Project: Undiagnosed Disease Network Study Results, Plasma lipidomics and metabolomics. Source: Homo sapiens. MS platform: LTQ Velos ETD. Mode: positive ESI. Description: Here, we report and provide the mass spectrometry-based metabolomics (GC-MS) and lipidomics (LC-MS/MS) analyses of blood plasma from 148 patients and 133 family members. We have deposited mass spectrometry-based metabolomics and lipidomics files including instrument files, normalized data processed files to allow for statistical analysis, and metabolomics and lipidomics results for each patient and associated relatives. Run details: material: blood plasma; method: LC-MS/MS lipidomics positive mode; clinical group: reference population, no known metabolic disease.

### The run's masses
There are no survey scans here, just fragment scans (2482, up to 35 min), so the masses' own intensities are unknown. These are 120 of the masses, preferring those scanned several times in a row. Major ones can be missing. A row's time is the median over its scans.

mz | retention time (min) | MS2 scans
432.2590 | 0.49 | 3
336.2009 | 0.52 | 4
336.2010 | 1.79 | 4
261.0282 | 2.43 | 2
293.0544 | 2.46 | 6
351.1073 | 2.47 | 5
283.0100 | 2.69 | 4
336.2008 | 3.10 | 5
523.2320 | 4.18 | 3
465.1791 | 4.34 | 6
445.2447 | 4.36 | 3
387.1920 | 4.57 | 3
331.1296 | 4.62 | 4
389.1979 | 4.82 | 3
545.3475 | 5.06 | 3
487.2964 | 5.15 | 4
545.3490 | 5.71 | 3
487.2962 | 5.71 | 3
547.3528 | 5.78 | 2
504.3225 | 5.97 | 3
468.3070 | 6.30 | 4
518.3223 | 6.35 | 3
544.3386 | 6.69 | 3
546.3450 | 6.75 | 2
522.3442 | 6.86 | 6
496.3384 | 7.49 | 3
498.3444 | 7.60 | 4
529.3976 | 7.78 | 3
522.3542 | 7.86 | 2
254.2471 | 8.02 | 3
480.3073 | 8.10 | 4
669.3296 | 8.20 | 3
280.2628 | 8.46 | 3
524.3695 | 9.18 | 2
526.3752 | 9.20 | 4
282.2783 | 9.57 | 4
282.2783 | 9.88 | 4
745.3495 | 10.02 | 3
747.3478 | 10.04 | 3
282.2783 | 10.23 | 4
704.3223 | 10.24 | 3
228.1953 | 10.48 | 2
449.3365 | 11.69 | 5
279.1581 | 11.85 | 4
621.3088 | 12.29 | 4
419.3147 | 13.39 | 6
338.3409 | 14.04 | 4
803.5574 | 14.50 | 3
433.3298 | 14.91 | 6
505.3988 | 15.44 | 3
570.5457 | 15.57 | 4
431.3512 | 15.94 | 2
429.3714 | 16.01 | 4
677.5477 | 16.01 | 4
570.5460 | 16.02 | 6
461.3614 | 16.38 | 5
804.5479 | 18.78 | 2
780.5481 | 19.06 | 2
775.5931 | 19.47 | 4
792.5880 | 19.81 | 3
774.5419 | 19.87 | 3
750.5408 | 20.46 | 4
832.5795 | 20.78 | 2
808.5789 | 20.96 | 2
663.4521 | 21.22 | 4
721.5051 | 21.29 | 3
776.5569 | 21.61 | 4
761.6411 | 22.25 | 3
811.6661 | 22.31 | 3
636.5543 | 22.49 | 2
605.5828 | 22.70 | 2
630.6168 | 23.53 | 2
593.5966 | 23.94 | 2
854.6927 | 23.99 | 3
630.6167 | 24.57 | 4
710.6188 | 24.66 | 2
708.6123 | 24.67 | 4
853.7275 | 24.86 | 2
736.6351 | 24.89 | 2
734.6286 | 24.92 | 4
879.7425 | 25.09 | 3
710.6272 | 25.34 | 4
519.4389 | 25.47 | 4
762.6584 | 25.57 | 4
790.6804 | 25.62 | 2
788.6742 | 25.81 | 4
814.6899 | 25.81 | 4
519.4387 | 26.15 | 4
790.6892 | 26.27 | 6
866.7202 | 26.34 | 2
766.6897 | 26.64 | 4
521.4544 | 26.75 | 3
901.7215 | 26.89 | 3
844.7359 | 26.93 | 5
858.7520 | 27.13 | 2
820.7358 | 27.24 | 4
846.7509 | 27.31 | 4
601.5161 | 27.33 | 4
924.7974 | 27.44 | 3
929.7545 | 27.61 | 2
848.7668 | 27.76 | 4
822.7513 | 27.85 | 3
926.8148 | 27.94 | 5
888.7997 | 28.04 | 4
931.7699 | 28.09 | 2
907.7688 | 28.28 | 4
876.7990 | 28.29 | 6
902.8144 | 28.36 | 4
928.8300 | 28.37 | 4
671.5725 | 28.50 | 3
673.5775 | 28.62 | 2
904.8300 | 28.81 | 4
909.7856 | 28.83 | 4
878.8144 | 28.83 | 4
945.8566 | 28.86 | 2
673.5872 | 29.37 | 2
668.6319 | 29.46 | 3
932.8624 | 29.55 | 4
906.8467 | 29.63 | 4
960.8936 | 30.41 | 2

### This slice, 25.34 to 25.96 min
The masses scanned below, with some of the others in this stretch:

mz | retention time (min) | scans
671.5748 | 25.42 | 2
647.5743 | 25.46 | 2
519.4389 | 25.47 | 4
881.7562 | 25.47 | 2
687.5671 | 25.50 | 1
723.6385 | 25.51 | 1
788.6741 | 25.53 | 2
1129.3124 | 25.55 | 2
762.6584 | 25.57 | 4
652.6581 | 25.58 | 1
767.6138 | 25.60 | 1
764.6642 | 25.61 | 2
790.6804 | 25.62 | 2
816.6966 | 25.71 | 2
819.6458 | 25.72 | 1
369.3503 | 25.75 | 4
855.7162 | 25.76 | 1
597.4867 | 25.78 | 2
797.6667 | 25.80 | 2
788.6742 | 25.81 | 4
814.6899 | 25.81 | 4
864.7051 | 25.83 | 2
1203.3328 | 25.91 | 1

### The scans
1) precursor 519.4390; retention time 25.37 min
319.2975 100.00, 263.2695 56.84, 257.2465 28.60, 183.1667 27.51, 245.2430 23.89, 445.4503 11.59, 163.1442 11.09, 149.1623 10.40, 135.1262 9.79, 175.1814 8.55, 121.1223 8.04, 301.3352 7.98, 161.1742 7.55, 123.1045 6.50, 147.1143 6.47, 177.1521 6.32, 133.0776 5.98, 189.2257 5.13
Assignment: Tentative composition C33H59O4+.

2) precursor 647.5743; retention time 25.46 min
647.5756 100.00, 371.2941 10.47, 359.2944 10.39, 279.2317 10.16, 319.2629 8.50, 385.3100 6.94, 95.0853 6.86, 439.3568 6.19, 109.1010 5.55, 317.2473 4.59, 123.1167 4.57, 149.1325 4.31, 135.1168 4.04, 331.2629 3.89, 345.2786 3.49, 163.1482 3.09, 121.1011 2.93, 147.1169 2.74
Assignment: Tentative composition C45H75O2+. (p = 0.55).
Peak assignments: m/z 647.5756 C45H75O2+ precursor; m/z 439.3568 C30H47O2+; m/z 385.3100 C26H41O2+; m/z 371.2941 C25H39O2+; m/z 359.2944 C24H39O2+; m/z 345.2786 C23H37O2+; m/z 331.2629 C22H35O2+; m/z 319.2629 C21H35O2+; m/z 317.2473 C21H33O2+; m/z 279.2317 C18H31O2+; m/z 163.1482 C12H19+; m/z 149.1325 C11H17+; m/z 147.1169 C11H15+; m/z 135.1168 C10H15+; m/z 123.1167 C9H15+; m/z 121.1011 C9H13+; m/z 109.1010 C8H13+; m/z 95.0853 C7H11+

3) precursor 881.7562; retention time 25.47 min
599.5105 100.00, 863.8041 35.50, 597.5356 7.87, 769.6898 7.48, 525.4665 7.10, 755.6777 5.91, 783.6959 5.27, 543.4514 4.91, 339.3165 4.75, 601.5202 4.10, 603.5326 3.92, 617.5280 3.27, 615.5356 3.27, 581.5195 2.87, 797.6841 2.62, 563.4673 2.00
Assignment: Tentative composition C57H101O6+. Some main peaks are unassigned, so the spectrum may be mixed.

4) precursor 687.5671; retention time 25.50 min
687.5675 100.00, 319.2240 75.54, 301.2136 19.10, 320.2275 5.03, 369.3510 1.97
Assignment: Likely formula C45H76O3 ([M+Na]+, ion C45H76NaO3+). (p = 0.73). Likely class: Steroids and steroid derivatives.
Peak assignments: m/z 687.5675 C45H76NaO3+ precursor; m/z 319.2240 C18H32NaO3+; m/z 301.2136 C18H30NaO2+

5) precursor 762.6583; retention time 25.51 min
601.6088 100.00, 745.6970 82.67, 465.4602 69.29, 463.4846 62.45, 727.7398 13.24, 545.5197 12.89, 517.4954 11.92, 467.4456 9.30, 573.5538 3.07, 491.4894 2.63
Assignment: Tentative composition C47H88NO6+. A better scan would help confirm this.

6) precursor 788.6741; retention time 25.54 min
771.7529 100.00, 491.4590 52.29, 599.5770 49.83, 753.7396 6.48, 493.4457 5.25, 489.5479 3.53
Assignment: Tentative composition C49H90NO6+. A better scan would help confirm this.

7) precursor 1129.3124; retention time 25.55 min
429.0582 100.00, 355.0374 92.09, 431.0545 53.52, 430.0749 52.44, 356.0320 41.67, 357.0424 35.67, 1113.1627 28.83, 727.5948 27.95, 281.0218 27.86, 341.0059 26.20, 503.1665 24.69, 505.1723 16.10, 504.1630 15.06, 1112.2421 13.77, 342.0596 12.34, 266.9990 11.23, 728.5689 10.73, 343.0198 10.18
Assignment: Likely siloxane background ion. A better scan would help confirm this. (p = 0.93)

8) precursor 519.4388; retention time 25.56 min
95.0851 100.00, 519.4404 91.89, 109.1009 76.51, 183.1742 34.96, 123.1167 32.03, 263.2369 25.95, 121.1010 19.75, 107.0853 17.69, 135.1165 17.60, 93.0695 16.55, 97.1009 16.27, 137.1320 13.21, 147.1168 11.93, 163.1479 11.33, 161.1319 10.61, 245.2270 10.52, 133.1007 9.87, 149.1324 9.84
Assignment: Likely formula C33H60O5 ([M+H-H2O]+, ion C33H59O4+). (p = 0.87).
Peak assignments: m/z 519.4404 C33H59O4+ precursor; m/z 263.2369 C18H31O+; m/z 183.1742 C12H23O+; m/z 163.1479 C12H19+; m/z 161.1319 C12H17+; m/z 149.1324 C11H17+; m/z 147.1168 C11H15+; m/z 137.1320 C10H17+; m/z 135.1165 C10H15+; m/z 133.1007 C10H13+; m/z 123.1167 C9H15+; m/z 121.1010 C9H13+; m/z 109.1009 C8H13+; m/z 107.0853 C8H11+; m/z 97.1009 C7H13+; m/z 95.0851 C7H11+; m/z 93.0695 C7H9+

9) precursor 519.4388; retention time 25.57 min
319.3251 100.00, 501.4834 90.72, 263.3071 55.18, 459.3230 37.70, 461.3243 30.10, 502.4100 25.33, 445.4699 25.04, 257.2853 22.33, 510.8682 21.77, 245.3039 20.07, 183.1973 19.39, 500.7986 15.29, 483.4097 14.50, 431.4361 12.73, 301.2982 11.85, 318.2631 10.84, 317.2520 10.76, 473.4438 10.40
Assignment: Composition C33H59O4+; not identified further. A better scan would help confirm this.

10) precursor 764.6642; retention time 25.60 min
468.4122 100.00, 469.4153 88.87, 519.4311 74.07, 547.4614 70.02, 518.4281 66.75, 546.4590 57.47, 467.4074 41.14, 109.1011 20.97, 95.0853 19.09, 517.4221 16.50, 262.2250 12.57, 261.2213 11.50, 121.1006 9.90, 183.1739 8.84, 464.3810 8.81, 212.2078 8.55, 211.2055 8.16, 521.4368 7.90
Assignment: Tentative composition C47H88NO6+. What was isolated is the M+2 isotope of that ion.

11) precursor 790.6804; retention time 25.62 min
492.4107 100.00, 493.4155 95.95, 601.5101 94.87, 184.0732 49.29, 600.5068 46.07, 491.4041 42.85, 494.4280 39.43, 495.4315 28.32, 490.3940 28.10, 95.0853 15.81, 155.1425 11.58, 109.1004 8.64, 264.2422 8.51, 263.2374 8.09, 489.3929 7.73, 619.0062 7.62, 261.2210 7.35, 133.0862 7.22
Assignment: By mass alone: 155.1425 C10H19O+, 133.0862 C6H13O3+, 109.1004 C8H13+, 95.0853 C7H11+. Formula: undetermined. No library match.

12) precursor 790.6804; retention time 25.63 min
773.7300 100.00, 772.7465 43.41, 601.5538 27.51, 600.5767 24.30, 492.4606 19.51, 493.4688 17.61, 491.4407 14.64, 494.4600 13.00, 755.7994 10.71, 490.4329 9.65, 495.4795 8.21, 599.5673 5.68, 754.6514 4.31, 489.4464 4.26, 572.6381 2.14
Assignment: Tentative composition C49H90NO6+. What was isolated is the M+2 isotope of that ion.

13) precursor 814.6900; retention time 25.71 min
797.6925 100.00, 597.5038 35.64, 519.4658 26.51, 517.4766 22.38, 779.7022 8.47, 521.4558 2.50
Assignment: Composition C51H92NO6+; not identified further. A better scan would help confirm this.

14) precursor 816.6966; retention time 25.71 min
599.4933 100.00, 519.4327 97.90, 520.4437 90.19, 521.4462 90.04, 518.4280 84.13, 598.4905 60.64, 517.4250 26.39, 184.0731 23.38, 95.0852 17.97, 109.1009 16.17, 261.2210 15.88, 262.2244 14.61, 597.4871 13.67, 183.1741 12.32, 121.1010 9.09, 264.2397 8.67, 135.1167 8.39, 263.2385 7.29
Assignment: Tentative composition C51H92NO6+. What was isolated is the M+2 isotope of that ion.

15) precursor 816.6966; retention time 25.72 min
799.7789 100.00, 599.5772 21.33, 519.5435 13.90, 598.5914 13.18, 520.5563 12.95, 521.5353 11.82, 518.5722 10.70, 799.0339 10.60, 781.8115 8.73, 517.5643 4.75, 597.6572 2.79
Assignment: Tentative composition C51H92NO6+. What was isolated is the M+2 isotope of that ion.

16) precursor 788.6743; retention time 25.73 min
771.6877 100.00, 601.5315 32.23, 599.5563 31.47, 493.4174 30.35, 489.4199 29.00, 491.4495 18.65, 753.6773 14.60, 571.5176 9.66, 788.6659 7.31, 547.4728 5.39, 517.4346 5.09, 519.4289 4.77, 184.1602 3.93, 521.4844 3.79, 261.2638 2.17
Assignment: Tentative composition C49H90NO6+.

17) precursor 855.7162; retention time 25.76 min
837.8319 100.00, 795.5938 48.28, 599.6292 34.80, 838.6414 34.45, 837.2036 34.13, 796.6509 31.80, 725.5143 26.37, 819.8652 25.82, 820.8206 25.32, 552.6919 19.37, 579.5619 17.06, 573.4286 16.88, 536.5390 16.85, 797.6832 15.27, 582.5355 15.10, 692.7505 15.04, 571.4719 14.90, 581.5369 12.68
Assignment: Tentative composition C53H95N2O6+. This ion alone may not settle the call.

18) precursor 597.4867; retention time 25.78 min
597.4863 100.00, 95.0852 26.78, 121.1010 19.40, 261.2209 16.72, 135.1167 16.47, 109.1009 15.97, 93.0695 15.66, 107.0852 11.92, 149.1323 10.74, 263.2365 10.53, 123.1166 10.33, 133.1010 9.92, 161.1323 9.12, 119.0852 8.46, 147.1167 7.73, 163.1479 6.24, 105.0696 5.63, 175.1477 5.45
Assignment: Likely formula C39H66O5 ([M+H-H2O]+, ion C39H65O4+). (p = 0.88).
Peak assignments: m/z 597.4863 C39H65O4+ precursor; m/z 263.2365 C18H31O+; m/z 261.2209 C18H29O+; m/z 175.1477 C13H19+; m/z 163.1479 C12H19+; m/z 161.1323 C12H17+; m/z 149.1323 C11H17+; m/z 147.1167 C11H15+; m/z 135.1167 C10H15+; m/z 133.1010 C10H13+; m/z 123.1166 C9H15+; m/z 121.1010 C9H13+; m/z 119.0852 C9H11+; m/z 109.1009 C8H13+; m/z 107.0852 C8H11+; m/z 105.0696 C8H9+; m/z 95.0852 C7H11+; m/z 93.0695 C7H9+

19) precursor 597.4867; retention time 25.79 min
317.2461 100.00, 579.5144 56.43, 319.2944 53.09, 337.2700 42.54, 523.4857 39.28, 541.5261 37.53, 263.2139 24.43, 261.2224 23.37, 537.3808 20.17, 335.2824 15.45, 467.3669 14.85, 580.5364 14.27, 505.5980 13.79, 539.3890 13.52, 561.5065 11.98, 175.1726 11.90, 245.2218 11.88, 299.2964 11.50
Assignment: Tentative composition C39H65O4+.

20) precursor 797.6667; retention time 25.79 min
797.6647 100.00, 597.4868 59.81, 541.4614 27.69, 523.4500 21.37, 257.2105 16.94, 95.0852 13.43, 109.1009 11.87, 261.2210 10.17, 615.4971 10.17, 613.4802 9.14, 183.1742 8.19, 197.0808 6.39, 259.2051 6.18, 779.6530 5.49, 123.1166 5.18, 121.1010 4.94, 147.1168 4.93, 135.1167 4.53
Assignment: By mass alone: 147.1168 C11H15+, 135.1167 C10H15+, 123.1166 C9H15+, 121.1010 C9H13+, 109.1009 C8H13+, 95.0852 C7H11+. Formula: undetermined. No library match.

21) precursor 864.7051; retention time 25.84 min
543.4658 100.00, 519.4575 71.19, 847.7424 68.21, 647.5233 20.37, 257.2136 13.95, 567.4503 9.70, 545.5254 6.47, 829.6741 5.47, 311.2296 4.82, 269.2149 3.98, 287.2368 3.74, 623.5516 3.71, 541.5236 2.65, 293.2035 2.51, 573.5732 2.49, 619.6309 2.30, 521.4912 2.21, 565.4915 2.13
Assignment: Tentative composition C55H94NO6+.

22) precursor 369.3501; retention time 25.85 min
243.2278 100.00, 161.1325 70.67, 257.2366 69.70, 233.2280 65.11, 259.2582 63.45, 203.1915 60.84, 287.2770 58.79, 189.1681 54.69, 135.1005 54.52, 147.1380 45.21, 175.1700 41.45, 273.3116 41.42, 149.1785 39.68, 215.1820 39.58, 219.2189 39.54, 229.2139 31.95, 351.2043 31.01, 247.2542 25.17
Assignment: Tentative composition C27H45+. A better scan would help confirm this. Some main peaks are unassigned, so the spectrum may be mixed.

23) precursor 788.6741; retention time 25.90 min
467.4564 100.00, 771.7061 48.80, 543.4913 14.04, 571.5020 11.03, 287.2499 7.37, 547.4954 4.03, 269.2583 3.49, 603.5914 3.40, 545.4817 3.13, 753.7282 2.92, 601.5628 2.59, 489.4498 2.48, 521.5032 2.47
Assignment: Composition C49H90NO6+; not identified further. A better scan would help confirm this.

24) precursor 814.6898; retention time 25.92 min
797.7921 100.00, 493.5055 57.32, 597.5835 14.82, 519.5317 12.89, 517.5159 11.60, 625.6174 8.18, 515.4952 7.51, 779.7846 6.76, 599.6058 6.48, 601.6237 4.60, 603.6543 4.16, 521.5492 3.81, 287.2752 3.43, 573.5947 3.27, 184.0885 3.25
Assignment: Composition C51H92NO6+; not identified further. A better scan would help confirm this. Some main peaks are unassigned, so the spectrum may be mixed.

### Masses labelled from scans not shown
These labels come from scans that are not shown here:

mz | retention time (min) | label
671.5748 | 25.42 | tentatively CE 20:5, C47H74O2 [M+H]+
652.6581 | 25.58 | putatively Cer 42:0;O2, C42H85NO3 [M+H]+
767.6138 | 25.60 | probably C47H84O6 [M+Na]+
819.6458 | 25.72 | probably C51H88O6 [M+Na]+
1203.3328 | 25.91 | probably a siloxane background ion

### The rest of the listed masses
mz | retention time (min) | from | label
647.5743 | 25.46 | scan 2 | tentatively C45H75O2+
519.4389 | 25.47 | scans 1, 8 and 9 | probably C33H60O5 [M+H-H2O]+
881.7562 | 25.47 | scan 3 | tentatively C57H101O6+ (the spectrum may be mixed)
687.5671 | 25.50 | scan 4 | probably C45H76O3 [M+Na]+
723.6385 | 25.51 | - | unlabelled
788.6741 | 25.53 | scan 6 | tentatively C49H90NO6+
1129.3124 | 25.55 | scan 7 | probably a siloxane background ion
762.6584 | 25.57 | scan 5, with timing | probably [M+NH4]+ of the molecule that gives 767.6138 (C47H84O6)
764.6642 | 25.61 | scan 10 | perhaps an isotope peak of C47H88NO6+
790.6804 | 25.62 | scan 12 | perhaps an isotope peak of C49H90NO6+
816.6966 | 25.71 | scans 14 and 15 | perhaps an isotope peak of C51H92NO6+
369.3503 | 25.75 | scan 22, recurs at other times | tentatively C27H45+ (the spectrum may be mixed) (perhaps background, or a peak's tail)
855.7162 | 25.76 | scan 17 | tentatively C53H95N2O6+
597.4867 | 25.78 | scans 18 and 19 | probably C39H66O5 [M+H-H2O]+
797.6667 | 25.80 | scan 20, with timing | probably [M+H]+ of the molecule that gives 819.6458 (C51H88O6)
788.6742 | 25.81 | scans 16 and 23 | tentatively C49H90NO6+
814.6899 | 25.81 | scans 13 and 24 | probably C51H92NO6+
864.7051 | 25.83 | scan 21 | tentatively C55H94NO6+

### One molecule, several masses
- At 25.60 min, 2 masses probably come from one molecule, C47H84O6: 767.6138 [M+Na]+ and 762.6584 [M+NH4]+.
- At 25.72 min, 2 masses probably come from one molecule, C51H88O6: 819.6458 [M+Na]+ and 797.6667 [M+H]+.